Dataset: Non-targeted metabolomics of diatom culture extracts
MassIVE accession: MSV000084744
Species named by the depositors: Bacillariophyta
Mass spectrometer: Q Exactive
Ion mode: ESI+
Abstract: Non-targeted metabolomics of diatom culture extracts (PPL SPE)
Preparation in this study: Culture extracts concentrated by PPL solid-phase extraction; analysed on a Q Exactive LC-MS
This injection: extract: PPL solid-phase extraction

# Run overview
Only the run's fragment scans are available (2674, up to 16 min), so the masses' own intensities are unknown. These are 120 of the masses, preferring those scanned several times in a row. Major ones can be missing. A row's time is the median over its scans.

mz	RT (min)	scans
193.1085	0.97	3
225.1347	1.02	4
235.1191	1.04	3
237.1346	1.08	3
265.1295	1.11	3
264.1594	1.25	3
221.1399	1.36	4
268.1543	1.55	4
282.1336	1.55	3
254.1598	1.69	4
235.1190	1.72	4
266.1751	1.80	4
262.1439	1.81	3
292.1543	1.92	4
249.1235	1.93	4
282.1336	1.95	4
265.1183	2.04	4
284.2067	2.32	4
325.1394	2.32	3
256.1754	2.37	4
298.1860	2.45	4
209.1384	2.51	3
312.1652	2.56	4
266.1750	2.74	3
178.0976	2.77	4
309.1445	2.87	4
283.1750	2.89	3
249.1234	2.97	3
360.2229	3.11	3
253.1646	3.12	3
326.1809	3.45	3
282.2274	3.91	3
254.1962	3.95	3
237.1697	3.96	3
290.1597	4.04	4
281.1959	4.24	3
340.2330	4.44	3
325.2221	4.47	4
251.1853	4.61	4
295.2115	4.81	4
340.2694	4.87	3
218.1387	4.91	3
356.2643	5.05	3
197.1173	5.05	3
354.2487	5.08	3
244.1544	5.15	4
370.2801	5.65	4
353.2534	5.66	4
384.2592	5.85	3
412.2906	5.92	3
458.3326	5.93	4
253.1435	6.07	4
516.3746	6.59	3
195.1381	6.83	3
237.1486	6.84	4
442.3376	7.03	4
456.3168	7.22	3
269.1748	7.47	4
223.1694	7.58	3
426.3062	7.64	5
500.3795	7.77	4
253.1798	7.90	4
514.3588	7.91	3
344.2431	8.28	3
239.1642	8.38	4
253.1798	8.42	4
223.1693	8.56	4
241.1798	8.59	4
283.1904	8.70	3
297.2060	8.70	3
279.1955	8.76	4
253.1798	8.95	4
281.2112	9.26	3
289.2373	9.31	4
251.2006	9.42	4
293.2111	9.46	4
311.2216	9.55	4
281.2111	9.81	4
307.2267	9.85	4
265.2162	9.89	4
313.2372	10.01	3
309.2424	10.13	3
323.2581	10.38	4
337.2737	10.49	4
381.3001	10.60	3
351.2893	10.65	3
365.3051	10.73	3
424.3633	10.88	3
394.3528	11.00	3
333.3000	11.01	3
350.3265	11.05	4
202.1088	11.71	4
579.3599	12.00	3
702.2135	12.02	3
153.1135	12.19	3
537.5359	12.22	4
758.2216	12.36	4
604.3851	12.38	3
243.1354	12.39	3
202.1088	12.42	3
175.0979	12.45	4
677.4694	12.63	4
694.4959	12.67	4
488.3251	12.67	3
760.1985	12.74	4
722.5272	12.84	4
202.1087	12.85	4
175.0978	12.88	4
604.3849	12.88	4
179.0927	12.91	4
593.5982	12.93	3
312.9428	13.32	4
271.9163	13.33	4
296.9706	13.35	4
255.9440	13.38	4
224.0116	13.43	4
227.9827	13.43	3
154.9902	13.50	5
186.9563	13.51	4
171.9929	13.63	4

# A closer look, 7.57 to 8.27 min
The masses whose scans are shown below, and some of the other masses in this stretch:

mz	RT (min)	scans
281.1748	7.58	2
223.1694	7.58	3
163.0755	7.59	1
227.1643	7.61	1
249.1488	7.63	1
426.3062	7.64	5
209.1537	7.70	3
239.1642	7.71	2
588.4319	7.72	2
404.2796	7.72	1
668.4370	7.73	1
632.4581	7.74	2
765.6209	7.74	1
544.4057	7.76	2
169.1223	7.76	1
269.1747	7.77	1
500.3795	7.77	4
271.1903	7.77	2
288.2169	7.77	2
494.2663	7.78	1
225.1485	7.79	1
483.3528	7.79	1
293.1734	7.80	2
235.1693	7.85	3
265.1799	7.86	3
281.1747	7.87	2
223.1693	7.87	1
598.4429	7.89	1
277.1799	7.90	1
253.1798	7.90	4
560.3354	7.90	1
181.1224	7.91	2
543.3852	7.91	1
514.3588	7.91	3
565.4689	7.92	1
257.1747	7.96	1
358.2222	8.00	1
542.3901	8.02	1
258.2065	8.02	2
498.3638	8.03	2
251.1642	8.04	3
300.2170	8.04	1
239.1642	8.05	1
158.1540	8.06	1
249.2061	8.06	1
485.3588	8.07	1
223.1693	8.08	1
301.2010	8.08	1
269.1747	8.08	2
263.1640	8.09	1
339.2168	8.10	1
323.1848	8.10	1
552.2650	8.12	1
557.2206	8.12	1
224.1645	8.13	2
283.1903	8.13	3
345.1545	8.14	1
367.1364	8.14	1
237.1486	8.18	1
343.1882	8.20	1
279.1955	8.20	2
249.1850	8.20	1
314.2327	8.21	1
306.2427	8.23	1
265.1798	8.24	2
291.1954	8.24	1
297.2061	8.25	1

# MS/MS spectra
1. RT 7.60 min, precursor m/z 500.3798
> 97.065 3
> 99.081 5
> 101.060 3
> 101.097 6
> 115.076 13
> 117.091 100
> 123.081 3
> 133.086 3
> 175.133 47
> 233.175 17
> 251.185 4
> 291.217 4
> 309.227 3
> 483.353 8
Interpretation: [M+NH4]+ of C24H50O9, probably PPG (8), CC(O)COC(C)COC(C)COC(C)COC(C)COC(C)COC(C)COC(C)CO. Likely class: Organooxygen compounds.
Peak formulas, by exact mass:
- 99.081 C6H11O+
- 101.097 C6H13O+
- 115.076 C6H11O2+
- 117.091 C6H13O2+
- 175.133 C9H19O3+
- 233.175 C12H25O4+
- 483.353 C24H51O9+ (NH3 lost)
Ranked candidates for C24H50O9 [M+NH4]+:
- PPG (8), CC(O)COC(C)COC(C)COC(C)COC(C)COC(C)COC(C)COC(C)CO (0.76)
- OCCCOCCCOCCCOCCCOCCCOCCCOCCCOCCCO (0.05)
- CC(O)COC(C)COC(C)COC(C)COCC(C)OCC(C)OCC(C)OCC(C)O (0.04)
- something else (0.15)

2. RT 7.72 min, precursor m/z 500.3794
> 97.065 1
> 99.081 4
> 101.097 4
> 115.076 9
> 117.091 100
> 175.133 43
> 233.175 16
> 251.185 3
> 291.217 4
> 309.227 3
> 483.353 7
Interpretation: [M+NH4]+ of C24H50O9, probably PPG (8), CC(O)COC(C)COC(C)COC(C)COC(C)COC(C)COC(C)COC(C)CO. Likely class: Organooxygen compounds.
Peak formulas, by exact mass:
- 115.076 C6H11O2+
- 117.091 C6H13O2+
- 175.133 C9H19O3+
- 233.175 C12H25O4+
- 483.353 C24H51O9+ (NH3 lost)
Ranked candidates for C24H50O9 [M+NH4]+:
- PPG (8), CC(O)COC(C)COC(C)COC(C)COC(C)COC(C)COC(C)COC(C)CO (0.77)
- OCCCOCCCOCCCOCCCOCCCOCCCOCCCOCCCO (0.05)
- CC(O)COC(C)COC(C)COC(C)COCC(C)OCC(C)OCC(C)OCC(C)O (0.04)
- something else (0.14)

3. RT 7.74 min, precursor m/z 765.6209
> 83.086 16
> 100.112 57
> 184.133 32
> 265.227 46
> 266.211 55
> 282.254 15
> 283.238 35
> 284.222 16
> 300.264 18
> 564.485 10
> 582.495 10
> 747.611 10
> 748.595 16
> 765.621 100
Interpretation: Fragments with one fitting formula: 100.112 C6H14N+, 83.086 C6H11+.

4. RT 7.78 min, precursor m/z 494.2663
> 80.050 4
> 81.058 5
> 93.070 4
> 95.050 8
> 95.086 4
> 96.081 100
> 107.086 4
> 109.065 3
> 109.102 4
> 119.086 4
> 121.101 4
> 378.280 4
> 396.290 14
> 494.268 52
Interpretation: Precursor loses H3PO4 to 396.290. Fragments with one fitting formula: 96.081 C6H10N+, 95.050 C6H7O+. Candidate ion formulas, none certain: C26H41NO6P+, score 0.39.

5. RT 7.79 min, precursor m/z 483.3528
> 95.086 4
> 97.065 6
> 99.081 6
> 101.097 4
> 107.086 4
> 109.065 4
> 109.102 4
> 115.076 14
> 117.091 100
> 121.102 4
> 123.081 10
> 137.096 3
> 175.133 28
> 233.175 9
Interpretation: Comes out with scan 1, and together they fit one molecule, C24H50O9, as [M+NH4]+ there and [M+H]+ here. [M+H]+ of C24H50O9; probably PPG (8), CC(O)COC(C)COC(C)COC(C)COC(C)COC(C)COC(C)COC(C)CO or a near isomer. Likely class: Organooxygen compounds.
Peak formulas, by exact mass:
- 97.065 C6H9O+
- 99.081 C6H11O+
- 109.102 C8H13+
- 115.076 C6H11O2+
- 117.091 C6H13O2+
- 175.133 C9H19O3+
- 233.175 C12H25O4+
Ranked candidates for C24H50O9 [M+H]+:
- PPG (8), CC(O)COC(C)COC(C)COC(C)COC(C)COC(C)COC(C)COC(C)CO (0.32)
- CC(O)COC(C)COC(C)COC(C)COCC(C)OCC(C)OCC(C)OCC(C)O (0.06)
- something else (0.62)

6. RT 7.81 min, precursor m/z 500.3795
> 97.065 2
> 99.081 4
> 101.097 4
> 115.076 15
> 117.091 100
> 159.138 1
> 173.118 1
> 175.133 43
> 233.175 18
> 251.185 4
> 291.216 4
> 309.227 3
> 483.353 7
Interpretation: [M+NH4]+ of C24H50O9, probably PPG (8), CC(O)COC(C)COC(C)COC(C)COC(C)COC(C)COC(C)COC(C)CO. Likely class: Organooxygen compounds.
Peak formulas, by exact mass:
- 99.081 C6H11O+
- 101.097 C6H13O+
- 115.076 C6H11O2+
- 117.091 C6H13O2+
- 175.133 C9H19O3+
- 233.175 C12H25O4+
- 483.353 C24H51O9+ (NH3 lost)
Ranked candidates for C24H50O9 [M+NH4]+:
- PPG (8), CC(O)COC(C)COC(C)COC(C)COC(C)COC(C)COC(C)COC(C)CO (0.77)
- OCCCOCCCOCCCOCCCOCCCOCCCOCCCOCCCO (0.05)
- CC(O)COC(C)COC(C)COC(C)COCC(C)OCC(C)OCC(C)OCC(C)O (0.04)
- something else (0.14)

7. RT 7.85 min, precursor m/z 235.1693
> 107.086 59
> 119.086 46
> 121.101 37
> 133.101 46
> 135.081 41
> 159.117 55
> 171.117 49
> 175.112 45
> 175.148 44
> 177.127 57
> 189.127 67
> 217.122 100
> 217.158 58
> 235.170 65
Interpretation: Composition C15H23O2+; not identified further.
Peak formulas, by exact mass:
- 107.086 C8H11+
- 119.086 C9H11+
- 133.101 C10H13+
- 135.081 C9H11O+
- 159.117 C12H15+ (C3H8O2 lost)
- 171.117 C13H15+
- 175.112 C12H15O+ (C3H8O lost)
- 175.148 C13H19+ (C2H4O2 lost)
- 177.127 C12H17O+ (C3H6O lost)
- 189.127 C13H17O+ (C2H6O lost)
- 235.170 C15H23O2+ (precursor)
Ranked candidates for C15H22O2 [M+H]+:
- Valerenic acid, CC(=CC1CCC(C)C2CCC(C)=C12)C(=O)O (0.29)
- Curcumenone, CC(=O)CCC1C2CC(=C(C)C)C(=O)CC12C (0.03)
- something else (0.68)

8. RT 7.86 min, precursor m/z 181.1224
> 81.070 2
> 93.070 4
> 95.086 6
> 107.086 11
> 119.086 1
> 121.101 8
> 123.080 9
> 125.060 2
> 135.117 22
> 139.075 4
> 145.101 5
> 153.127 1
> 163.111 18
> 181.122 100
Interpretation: [M+H]+ of C11H16O2, probably Dihydroactinidiolide, CC1(C)CCCC2(C)OC(=O)C=C12. Likely class: Benzofurans.
Peak formulas, by exact mass:
- 81.070 C6H9+
- 93.070 C7H9+ (C4H8O2 lost)
- 95.086 C7H11+ (C4H6O2 lost)
- 107.086 C8H11+ (C3H6O2 lost)
- 119.086 C9H11+ (C2H6O2 lost)
- 125.060 C7H9O2+ (C4H8 lost)
- 135.117 C10H15+ (CH2O2 lost)
- 139.075 C8H11O2+ (C3H6 lost)
- 145.101 C11H13+ (2 H2O lost)
- 153.127 C10H17O+ (CO lost)
- 163.111 C11H15O+ (H2O lost)
- 181.122 C11H17O2+ (precursor)
Ranked candidates for C11H16O2 [M+H]+:
- Dihydroactinidiolide, CC1(C)CCCC2(C)OC(=O)C=C12 (0.84)
- something else (0.16)

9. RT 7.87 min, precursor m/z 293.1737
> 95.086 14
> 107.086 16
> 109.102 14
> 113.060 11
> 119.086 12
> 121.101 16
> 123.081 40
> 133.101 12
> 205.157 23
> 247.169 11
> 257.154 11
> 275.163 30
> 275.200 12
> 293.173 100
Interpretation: Precursor loses H2O to 275.163, 2 H2O to 257.154, CH2O2 to 247.169. Fragments with one fitting formula: 133.101 C10H13+, 119.086 C9H11+, 113.060 C6H9O2+, 109.102 C8H13+, 107.086 C8H11+, 95.086 C7H11+.

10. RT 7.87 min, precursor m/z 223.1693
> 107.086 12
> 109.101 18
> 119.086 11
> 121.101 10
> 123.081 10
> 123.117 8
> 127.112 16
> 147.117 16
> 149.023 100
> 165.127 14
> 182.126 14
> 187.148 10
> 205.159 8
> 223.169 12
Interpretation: Composition C14H23O2+; not identified further.
Peak formulas, by exact mass:
- 107.086 C8H11+
- 109.101 C8H13+
- 119.086 C9H11+
- 123.117 C9H15+
- 127.112 C8H15O+ (C6H8O lost)
- 147.117 C11H15+ (C3H8O2 lost)
- 165.127 C11H17O+ (C3H6O lost)
- 187.148 C14H19+ (2 H2O lost)
- 205.159 C14H21O+ (H2O lost)
- 223.169 C14H23O2+ (precursor)

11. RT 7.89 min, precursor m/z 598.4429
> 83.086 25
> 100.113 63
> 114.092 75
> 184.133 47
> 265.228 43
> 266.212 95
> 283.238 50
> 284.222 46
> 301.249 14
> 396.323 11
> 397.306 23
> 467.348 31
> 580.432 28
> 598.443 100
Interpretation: Fragments with one fitting formula: 114.092 C6H12NO+, 100.113 C6H14N+, 83.086 C6H11+. Candidate ion formulas, none certain: C32H60N3O7+, score 0.43.

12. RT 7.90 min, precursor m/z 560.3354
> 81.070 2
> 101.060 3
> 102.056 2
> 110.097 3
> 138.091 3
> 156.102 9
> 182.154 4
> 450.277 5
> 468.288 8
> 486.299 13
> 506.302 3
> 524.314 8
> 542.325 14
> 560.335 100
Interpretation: Candidate ion formulas, none certain: C28H51NO8P+, score 0.82; C33H47NNaO5+, score 0.17. The first would be C28H50NO8P as [M+H]+. If C28H51NO8P+: fragments: 542.325 C28H49NO7P+, 524.314 C28H47NO6P+, 486.299 C25H45NO6P+, 468.288 C25H43NO5P+, 182.154 C11H20NO+, 156.102 C8H14NO2+, 138.091 C8H12NO+, 110.097 C7H12N+, 102.056 C4H8NO2+, 101.060 C5H9O2+, 81.070 C6H9+.

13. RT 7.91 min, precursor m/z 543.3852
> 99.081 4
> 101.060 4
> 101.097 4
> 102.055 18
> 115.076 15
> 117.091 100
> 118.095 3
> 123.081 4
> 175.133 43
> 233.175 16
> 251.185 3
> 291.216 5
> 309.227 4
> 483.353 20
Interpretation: Fragments with one fitting formula: 117.091 C6H13O2+, 115.076 C6H11O2+, 102.055 C4H8NO2+. Candidate ion formulas, none certain: C25H55N2O10+, score 0.13.

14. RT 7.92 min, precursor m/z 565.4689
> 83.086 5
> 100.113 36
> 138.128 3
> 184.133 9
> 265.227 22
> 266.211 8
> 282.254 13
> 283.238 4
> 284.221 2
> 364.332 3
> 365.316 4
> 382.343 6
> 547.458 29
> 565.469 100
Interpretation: Ion formula probably C32H61N4O4+.
Peak formulas, by exact mass:
- 83.086 C6H11+
- 100.113 C6H14N+
- 138.128 C9H16N+
- 184.133 C10H18NO2+
- 265.227 C16H29N2O+
- 266.211 C14H26N4O+•
- 282.254 C16H32N3O+
- 283.238 C16H31N2O2+
- 365.316 C22H41N2O2+
- 547.458 C32H59N4O3+ (H2O lost)
- 565.469 C32H61N4O4+ (precursor)

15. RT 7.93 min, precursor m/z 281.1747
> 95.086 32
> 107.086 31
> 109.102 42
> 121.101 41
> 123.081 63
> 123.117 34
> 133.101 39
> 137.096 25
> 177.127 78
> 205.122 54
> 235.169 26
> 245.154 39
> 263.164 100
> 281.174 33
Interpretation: Composition C16H25O4+; not identified further.
Peak formulas, by exact mass:
- 95.086 C7H11+
- 107.086 C8H11+
- 109.102 C8H13+
- 123.117 C9H15+
- 133.101 C10H13+
- 137.096 C9H13O+
- 177.127 C12H17O+
- 205.122 C13H17O2+ (C3H8O2 lost)
- 235.169 C15H23O2+ (CH2O2 lost)
- 245.154 C16H21O2+ (2 H2O lost)
- 281.174 C16H25O4+ (precursor)

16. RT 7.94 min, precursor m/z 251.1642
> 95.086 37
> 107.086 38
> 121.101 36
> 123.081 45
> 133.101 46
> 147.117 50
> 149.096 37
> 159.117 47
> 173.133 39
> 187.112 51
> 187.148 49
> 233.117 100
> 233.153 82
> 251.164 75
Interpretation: Ion C15H23O3+, likely [M+H]+ of C15H22O3; structure open.
Peak formulas, by exact mass:
- 95.086 C7H11+
- 107.086 C8H11+
- 133.101 C10H13+
- 147.117 C11H15+
- 149.096 C10H13O+
- 159.117 C12H15+ (C3H8O3 lost)
- 173.133 C13H17+ (C2H6O3 lost)
- 187.112 C13H15O+
- 187.148 C14H19+ (CH2O2 + H2O lost)
- 233.153 C15H21O2+ (H2O lost)
- 251.164 C15H23O3+ (precursor)

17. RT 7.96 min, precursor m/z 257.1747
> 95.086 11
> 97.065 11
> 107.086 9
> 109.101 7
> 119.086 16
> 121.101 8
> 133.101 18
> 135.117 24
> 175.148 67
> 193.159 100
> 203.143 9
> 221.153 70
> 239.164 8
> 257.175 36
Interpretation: A weak lead: FA 14:2;O2, C14H24O4, [M+H]+.
Peak formulas, by exact mass:
- 95.086 C7H11+
- 97.065 C6H9O+
- 107.086 C8H11+
- 109.101 C8H13+
- 119.086 C9H11+
- 133.101 C10H13+
- 135.117 C10H15+
- 175.148 C13H19+
- 193.159 C13H21O+ (CH2O2 + H2O lost)
- 203.143 C14H19O+ (3 H2O lost)
- 221.153 C14H21O2+ (2 H2O lost)
- 257.175 C14H25O4+ (precursor)

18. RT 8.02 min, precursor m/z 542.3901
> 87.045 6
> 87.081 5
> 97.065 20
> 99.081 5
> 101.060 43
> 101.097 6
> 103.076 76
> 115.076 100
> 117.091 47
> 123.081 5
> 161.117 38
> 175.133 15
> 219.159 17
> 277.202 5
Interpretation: Ion formula probably C26H56NO10+.
Peak formulas, by exact mass:
- 87.045 C4H7O2+
- 87.081 C5H11O+
- 97.065 C6H9O+
- 99.081 C6H11O+
- 101.060 C5H9O2+
- 101.097 C6H13O+
- 103.076 C5H11O2+
- 115.076 C6H11O2+
- 117.091 C6H13O2+
- 161.117 C8H17O3+
- 175.133 C9H19O3+
- 219.159 C11H23O4+
- 277.202 C14H29O5+

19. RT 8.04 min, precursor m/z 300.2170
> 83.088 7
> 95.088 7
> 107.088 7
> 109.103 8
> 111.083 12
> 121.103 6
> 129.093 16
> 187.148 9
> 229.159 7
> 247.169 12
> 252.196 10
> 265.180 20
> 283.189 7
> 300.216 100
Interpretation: Composition C16H30NO4+; not identified further.

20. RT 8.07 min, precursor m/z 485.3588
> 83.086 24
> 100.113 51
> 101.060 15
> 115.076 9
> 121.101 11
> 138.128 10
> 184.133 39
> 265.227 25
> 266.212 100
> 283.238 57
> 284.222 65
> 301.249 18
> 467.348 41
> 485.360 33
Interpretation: [M+H]+ of C26H48N2O6; a weak lead is O=C(O)CCCCCCCCC(=O)NCCCCCCNC(=O)CCCCCCCCC(=O)O or something close to it.
Peak formulas, by exact mass:
- 83.086 C6H11+
- 100.113 C6H14N+
- 101.060 C5H9O2+
- 115.076 C6H11O2+
- 138.128 C9H16N+
- 184.133 C10H18NO2+
- 265.227 C16H29N2O+
- 266.212 C16H28NO2+
- 283.238 C16H31N2O2+
- 284.222 C16H30NO3+
- 301.249 C16H33N2O3+
- 467.348 C26H47N2O5+ (H2O lost)
- 485.360 C26H49N2O6+ (precursor)
Ranked candidates for C26H48N2O6 [M+H]+:
- O=C(O)CCCCCCCCC(=O)NCCCCCCNC(=O)CCCCCCCCC(=O)O (0.16)
- something else (0.84)

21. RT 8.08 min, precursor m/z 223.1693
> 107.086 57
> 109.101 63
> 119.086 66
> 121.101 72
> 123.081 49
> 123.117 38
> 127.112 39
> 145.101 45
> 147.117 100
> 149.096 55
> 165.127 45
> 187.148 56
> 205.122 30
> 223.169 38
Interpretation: Ion C14H23O2+, likely [M+H]+ of C14H22O2; structure open.
Peak formulas, by exact mass:
- 107.086 C8H11+
- 109.101 C8H13+
- 119.086 C9H11+
- 123.117 C9H15+
- 127.112 C8H15O+ (C6H8O lost)
- 145.101 C11H13+
- 147.117 C11H15+ (C3H8O2 lost)
- 149.096 C10H13O+ (C4H10O lost)
- 165.127 C11H17O+ (C3H6O lost)
- 187.148 C14H19+ (2 H2O lost)
- 223.169 C14H23O2+ (precursor)

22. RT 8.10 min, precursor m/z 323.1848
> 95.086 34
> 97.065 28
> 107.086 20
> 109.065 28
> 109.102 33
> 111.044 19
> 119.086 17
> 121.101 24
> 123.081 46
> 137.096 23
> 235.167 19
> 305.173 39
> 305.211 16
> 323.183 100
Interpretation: Fragments with one fitting formula: 137.096 C9H13O+, 119.086 C9H11+, 111.044 C6H7O2+, 109.102 C8H13+, 109.065 C7H9O+, 107.086 C8H11+, 97.065 C6H9O+, 95.086 C7H11+.

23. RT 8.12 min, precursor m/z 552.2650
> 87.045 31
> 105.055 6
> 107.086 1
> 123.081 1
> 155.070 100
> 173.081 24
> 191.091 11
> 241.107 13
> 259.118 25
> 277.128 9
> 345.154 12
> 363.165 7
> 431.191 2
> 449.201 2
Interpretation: [M+NH4]+ of C24H38O13, probably CC(O)CC(=O)OC(C)CC(=O)OC(C)CC(=O)OC(C)CC(=O)OC(C)CC(=O)OC(C)CC(=O)O. Likely class: Carboxylic acids and derivatives.
Peak formulas, by exact mass:
- 87.045 C4H7O2+
- 105.055 C4H9O3+
- 155.070 C8H11O3+
- 173.081 C8H13O4+
- 191.091 C8H15O5+
- 241.107 C12H17O5+
- 259.118 C12H19O6+
- 277.128 C12H21O7+
- 345.154 C16H25O8+
Ranked candidates for C24H38O13 [M+NH4]+:
- CC(O)CC(=O)OC(C)CC(=O)OC(C)CC(=O)OC(C)CC(=O)OC(C)CC(=O)OC(C)CC(=O)O (0.76)
- something else (0.24)

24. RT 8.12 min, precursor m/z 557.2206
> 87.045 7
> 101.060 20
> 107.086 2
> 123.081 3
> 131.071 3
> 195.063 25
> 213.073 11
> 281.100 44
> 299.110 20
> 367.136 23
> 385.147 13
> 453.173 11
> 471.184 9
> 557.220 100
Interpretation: Appears at about the same time as scan 23, and the two masses fit one molecule, C24H38O13, as [M+NH4]+ there and [M+Na]+ here. [M+Na]+ of C24H38O13, probably CC(O)CC(=O)OC(C)CC(=O)OC(C)CC(=O)OC(C)CC(=O)OC(C)CC(=O)OC(C)CC(=O)O. Likely class: Carboxylic acids and derivatives.
Peak formulas, by exact mass:
- 87.045 C4H7O2+
- 101.060 C5H9O2+
- 107.086 C8H11+
- 131.071 C6H11O3+ (piece *C(C)OC(=O)CC(C)O)
- 195.063 C8H12NaO4+
- 213.073 C8H14NaO5+
- 281.100 C12H18NaO6+
- 367.136 C16H24NaO8+
- 385.147 C16H26NaO9+
- 453.173 C20H30NaO10+
- 471.184 C20H32NaO11+ (C4H6O2 lost)
- 557.220 C24H38NaO13+ (precursor)
Ranked candidates for C24H38O13 [M+Na]+:
- CC(O)CC(=O)OC(C)CC(=O)OC(C)CC(=O)OC(C)CC(=O)OC(C)CC(=O)OC(C)CC(=O)O (0.77)
- something else (0.23)

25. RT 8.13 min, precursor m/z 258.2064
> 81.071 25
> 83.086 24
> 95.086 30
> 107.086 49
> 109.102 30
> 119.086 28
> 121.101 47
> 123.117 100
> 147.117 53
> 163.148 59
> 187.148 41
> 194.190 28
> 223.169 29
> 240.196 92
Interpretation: Composition C14H28NO3+; not identified further.
Peak formulas, by exact mass:
- 81.071 C6H9+
- 83.086 C6H11+
- 95.086 C7H11+
- 107.086 C8H11+
- 109.102 C8H13+
- 119.086 C9H11+
- 123.117 C9H15+
- 147.117 C11H15+
- 163.148 C12H19+
- 187.148 C14H19+
- 194.190 C13H24N+ (CH2O2 + H2O lost)
- 223.169 C14H23O2+ (H2O + NH3 lost)
- 240.196 C14H26NO2+ (H2O lost)

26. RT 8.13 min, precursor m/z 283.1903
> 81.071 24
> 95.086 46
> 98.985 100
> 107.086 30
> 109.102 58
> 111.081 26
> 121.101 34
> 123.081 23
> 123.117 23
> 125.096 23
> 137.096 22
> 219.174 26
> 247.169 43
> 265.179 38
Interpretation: Composition C16H27O4+; not identified further.
Peak formulas, by exact mass:
- 81.071 C6H9+
- 95.086 C7H11+
- 107.086 C8H11+
- 109.102 C8H13+
- 111.081 C7H11O+
- 123.117 C9H15+
- 125.096 C8H13O+
- 137.096 C9H13O+
- 219.174 C15H23O+ (CH2O2 + H2O lost)
- 247.169 C16H23O2+ (2 H2O lost)

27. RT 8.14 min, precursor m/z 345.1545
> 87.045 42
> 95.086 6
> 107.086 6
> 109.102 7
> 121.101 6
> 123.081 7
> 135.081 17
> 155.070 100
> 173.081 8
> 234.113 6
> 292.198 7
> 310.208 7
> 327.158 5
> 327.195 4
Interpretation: Ion formula probably C16H25O8+.
Peak formulas, by exact mass:
- 87.045 C4H7O2+
- 95.086 C7H11+
- 107.086 C8H11+
- 109.102 C8H13+
- 135.081 C9H11O+
- 155.070 C8H11O3+
- 173.081 C8H13O4+

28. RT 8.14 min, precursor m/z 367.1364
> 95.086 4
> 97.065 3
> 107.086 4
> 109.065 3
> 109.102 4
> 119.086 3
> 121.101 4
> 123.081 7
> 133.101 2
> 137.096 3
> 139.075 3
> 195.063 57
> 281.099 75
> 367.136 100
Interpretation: Composition C16H24NaO8+; not identified further.
Peak formulas, by exact mass:
- 95.086 C7H11+
- 107.086 C8H11+
- 109.102 C8H13+
- 195.063 C8H12NaO4+
- 281.099 C12H18NaO6+ (C4H6O2 lost)
- 367.136 C16H24NaO8+ (precursor)

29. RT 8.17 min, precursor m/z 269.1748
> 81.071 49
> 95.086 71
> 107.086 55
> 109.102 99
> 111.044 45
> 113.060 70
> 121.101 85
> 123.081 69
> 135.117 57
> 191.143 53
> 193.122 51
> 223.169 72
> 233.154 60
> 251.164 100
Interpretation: Composition C15H25O4+; not identified further.
Peak formulas, by exact mass:
- 81.071 C6H9+
- 95.086 C7H11+
- 107.086 C8H11+
- 109.102 C8H13+
- 111.044 C6H7O2+
- 113.060 C6H9O2+
- 135.117 C10H15+
- 191.143 C13H19O+ (C2H6O3 lost)
- 193.122 C12H17O2+ (C3H8O2 lost)
- 223.169 C14H23O2+ (CH2O2 lost)
- 233.154 C15H21O2+ (2 H2O lost)

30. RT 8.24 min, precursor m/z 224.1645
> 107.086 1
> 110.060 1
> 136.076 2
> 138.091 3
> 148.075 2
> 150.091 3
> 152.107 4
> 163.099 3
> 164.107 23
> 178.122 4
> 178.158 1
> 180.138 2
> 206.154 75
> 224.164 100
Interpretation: Ion C13H22NO2+, likely [M+H]+ of C13H21NO2; structure open.
Peak formulas, by exact mass:
- 152.107 C9H14NO+ (C4H8O lost)
- 164.107 C10H14NO+ (C3H8O lost)
- 178.122 C11H16NO+ (C2H6O lost)
- 206.154 C13H20NO+ (H2O lost)
- 224.164 C13H22NO2+ (precursor)

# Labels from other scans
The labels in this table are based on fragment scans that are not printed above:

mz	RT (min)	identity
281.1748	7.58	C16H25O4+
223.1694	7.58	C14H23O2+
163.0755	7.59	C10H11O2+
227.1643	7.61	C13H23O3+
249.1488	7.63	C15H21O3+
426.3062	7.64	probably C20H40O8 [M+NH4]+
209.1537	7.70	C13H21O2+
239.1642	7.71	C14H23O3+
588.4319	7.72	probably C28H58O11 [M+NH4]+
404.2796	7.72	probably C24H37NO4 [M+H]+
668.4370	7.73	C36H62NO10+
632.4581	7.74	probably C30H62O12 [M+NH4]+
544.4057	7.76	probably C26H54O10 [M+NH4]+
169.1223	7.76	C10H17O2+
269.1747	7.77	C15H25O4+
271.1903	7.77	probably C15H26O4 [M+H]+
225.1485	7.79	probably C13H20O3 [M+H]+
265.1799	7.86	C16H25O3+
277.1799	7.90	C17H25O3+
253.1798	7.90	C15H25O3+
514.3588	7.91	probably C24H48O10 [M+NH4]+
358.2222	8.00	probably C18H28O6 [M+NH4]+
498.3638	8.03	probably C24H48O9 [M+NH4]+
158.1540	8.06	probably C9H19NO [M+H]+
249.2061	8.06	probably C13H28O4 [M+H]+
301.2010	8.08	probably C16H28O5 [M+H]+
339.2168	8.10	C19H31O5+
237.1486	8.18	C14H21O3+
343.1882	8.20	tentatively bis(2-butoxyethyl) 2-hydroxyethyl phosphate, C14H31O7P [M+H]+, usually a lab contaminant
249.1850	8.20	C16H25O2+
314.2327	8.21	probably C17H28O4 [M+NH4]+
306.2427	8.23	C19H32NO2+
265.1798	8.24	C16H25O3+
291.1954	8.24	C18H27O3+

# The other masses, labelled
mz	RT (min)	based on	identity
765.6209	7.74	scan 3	no label
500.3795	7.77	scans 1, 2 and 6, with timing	probably [M+NH4]+ of the molecule that gives 483.3528 (likely PPG (8) or an isomer), usually a lab contaminant
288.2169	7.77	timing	probably [M+NH4]+ of the molecule that gives 271.1903 (C15H26O4)
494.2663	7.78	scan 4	no label
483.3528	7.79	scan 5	likely PPG (8) or an isomer, C24H50O9 [M+H]+, usually a lab contaminant
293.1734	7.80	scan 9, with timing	probably [M+Na]+ of the molecule that gives 271.1903 (C15H26O4)
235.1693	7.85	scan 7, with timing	probably [M+H-2H2O]+ of the molecule that gives 271.1903 (C15H26O4)
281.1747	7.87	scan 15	C16H25O4+
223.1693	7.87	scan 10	C14H23O2+
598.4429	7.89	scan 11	no label
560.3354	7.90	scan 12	no label
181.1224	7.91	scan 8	likely Dihydroactinidiolide, C11H16O2 [M+H]+
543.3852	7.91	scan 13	no label
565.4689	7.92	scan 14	tentatively C32H61N4O4+
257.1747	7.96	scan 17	tentatively FA 14:2;O2, C14H24O4 [M+H]+
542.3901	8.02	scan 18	tentatively C26H56NO10+
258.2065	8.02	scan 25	C14H28NO3+
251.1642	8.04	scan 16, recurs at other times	probably C15H22O3 [M+H]+ (perhaps background, or a peak's tail)
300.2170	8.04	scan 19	probably C16H30NO4+
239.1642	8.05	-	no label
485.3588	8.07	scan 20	tentatively O=C(O)CCCCCCCCC(=O)NCCCCCCNC(=O)CCCCCCCCC(=O)O or an isomer, C26H48N2O6 [M+H]+
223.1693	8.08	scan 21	probably C14H22O2 [M+H]+
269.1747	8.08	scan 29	C15H25O4+
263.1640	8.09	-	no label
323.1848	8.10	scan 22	no label
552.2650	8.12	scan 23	likely CC(O)CC(=O)OC(C)CC(=O)OC(C)CC(=O)OC(C)CC(=O)OC(C)CC(=O)OC(C)CC(=O)O, C24H38O13 [M+NH4]+, usually a lab contaminant
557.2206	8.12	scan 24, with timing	probably [M+Na]+ of the molecule that gives 552.2650 (C24H38O13), usually a lab contaminant
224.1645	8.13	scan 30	probably C13H21NO2 [M+H]+
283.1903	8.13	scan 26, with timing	probably [M+H-H2O]+ of the molecule that gives 301.2010 (C16H28O5)
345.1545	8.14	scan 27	tentatively C16H25O8+
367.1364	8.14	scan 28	C16H24NaO8+
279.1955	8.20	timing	probably [M+H-H2O]+ of the molecule that gives 314.2327 (C17H28O4)
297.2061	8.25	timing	probably [M+H]+ of the molecule that gives 314.2327 (C17H28O4)

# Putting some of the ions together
- At 7.77 min, 4 masses probably come from one molecule, C15H26O4: 271.1903 [M+H]+, 293.1734 [M+Na]+, 288.2169 [M+NH4]+ and 235.1693 [M+H-2H2O]+.
- At 7.79 min, 2 masses probably come from one molecule, likely PPG (8) or an isomer (C24H50O9), usually a lab contaminant: 483.3528 [M+H]+ and 500.3795 [M+NH4]+.
- At 8.08 min, 2 masses probably come from one molecule, C16H28O5: 301.2010 [M+H]+ and 283.1903 [M+H-H2O]+.
- At 8.12 min, 2 masses probably come from one molecule, likely CC(O)CC(=O)OC(C)CC(=O)OC(C)CC(=O)OC(C)CC(=O)OC(C)CC(=O)OC(C)CC(=O)O (C24H38O13), usually a lab contaminant: 552.2650 [M+NH4]+ and 557.2206 [M+Na]+.
- At 8.21 min, 3 masses probably come from one molecule, C17H28O4: 314.2327 [M+NH4]+, 297.2061 [M+H]+ and 279.1955 [M+H-H2O]+.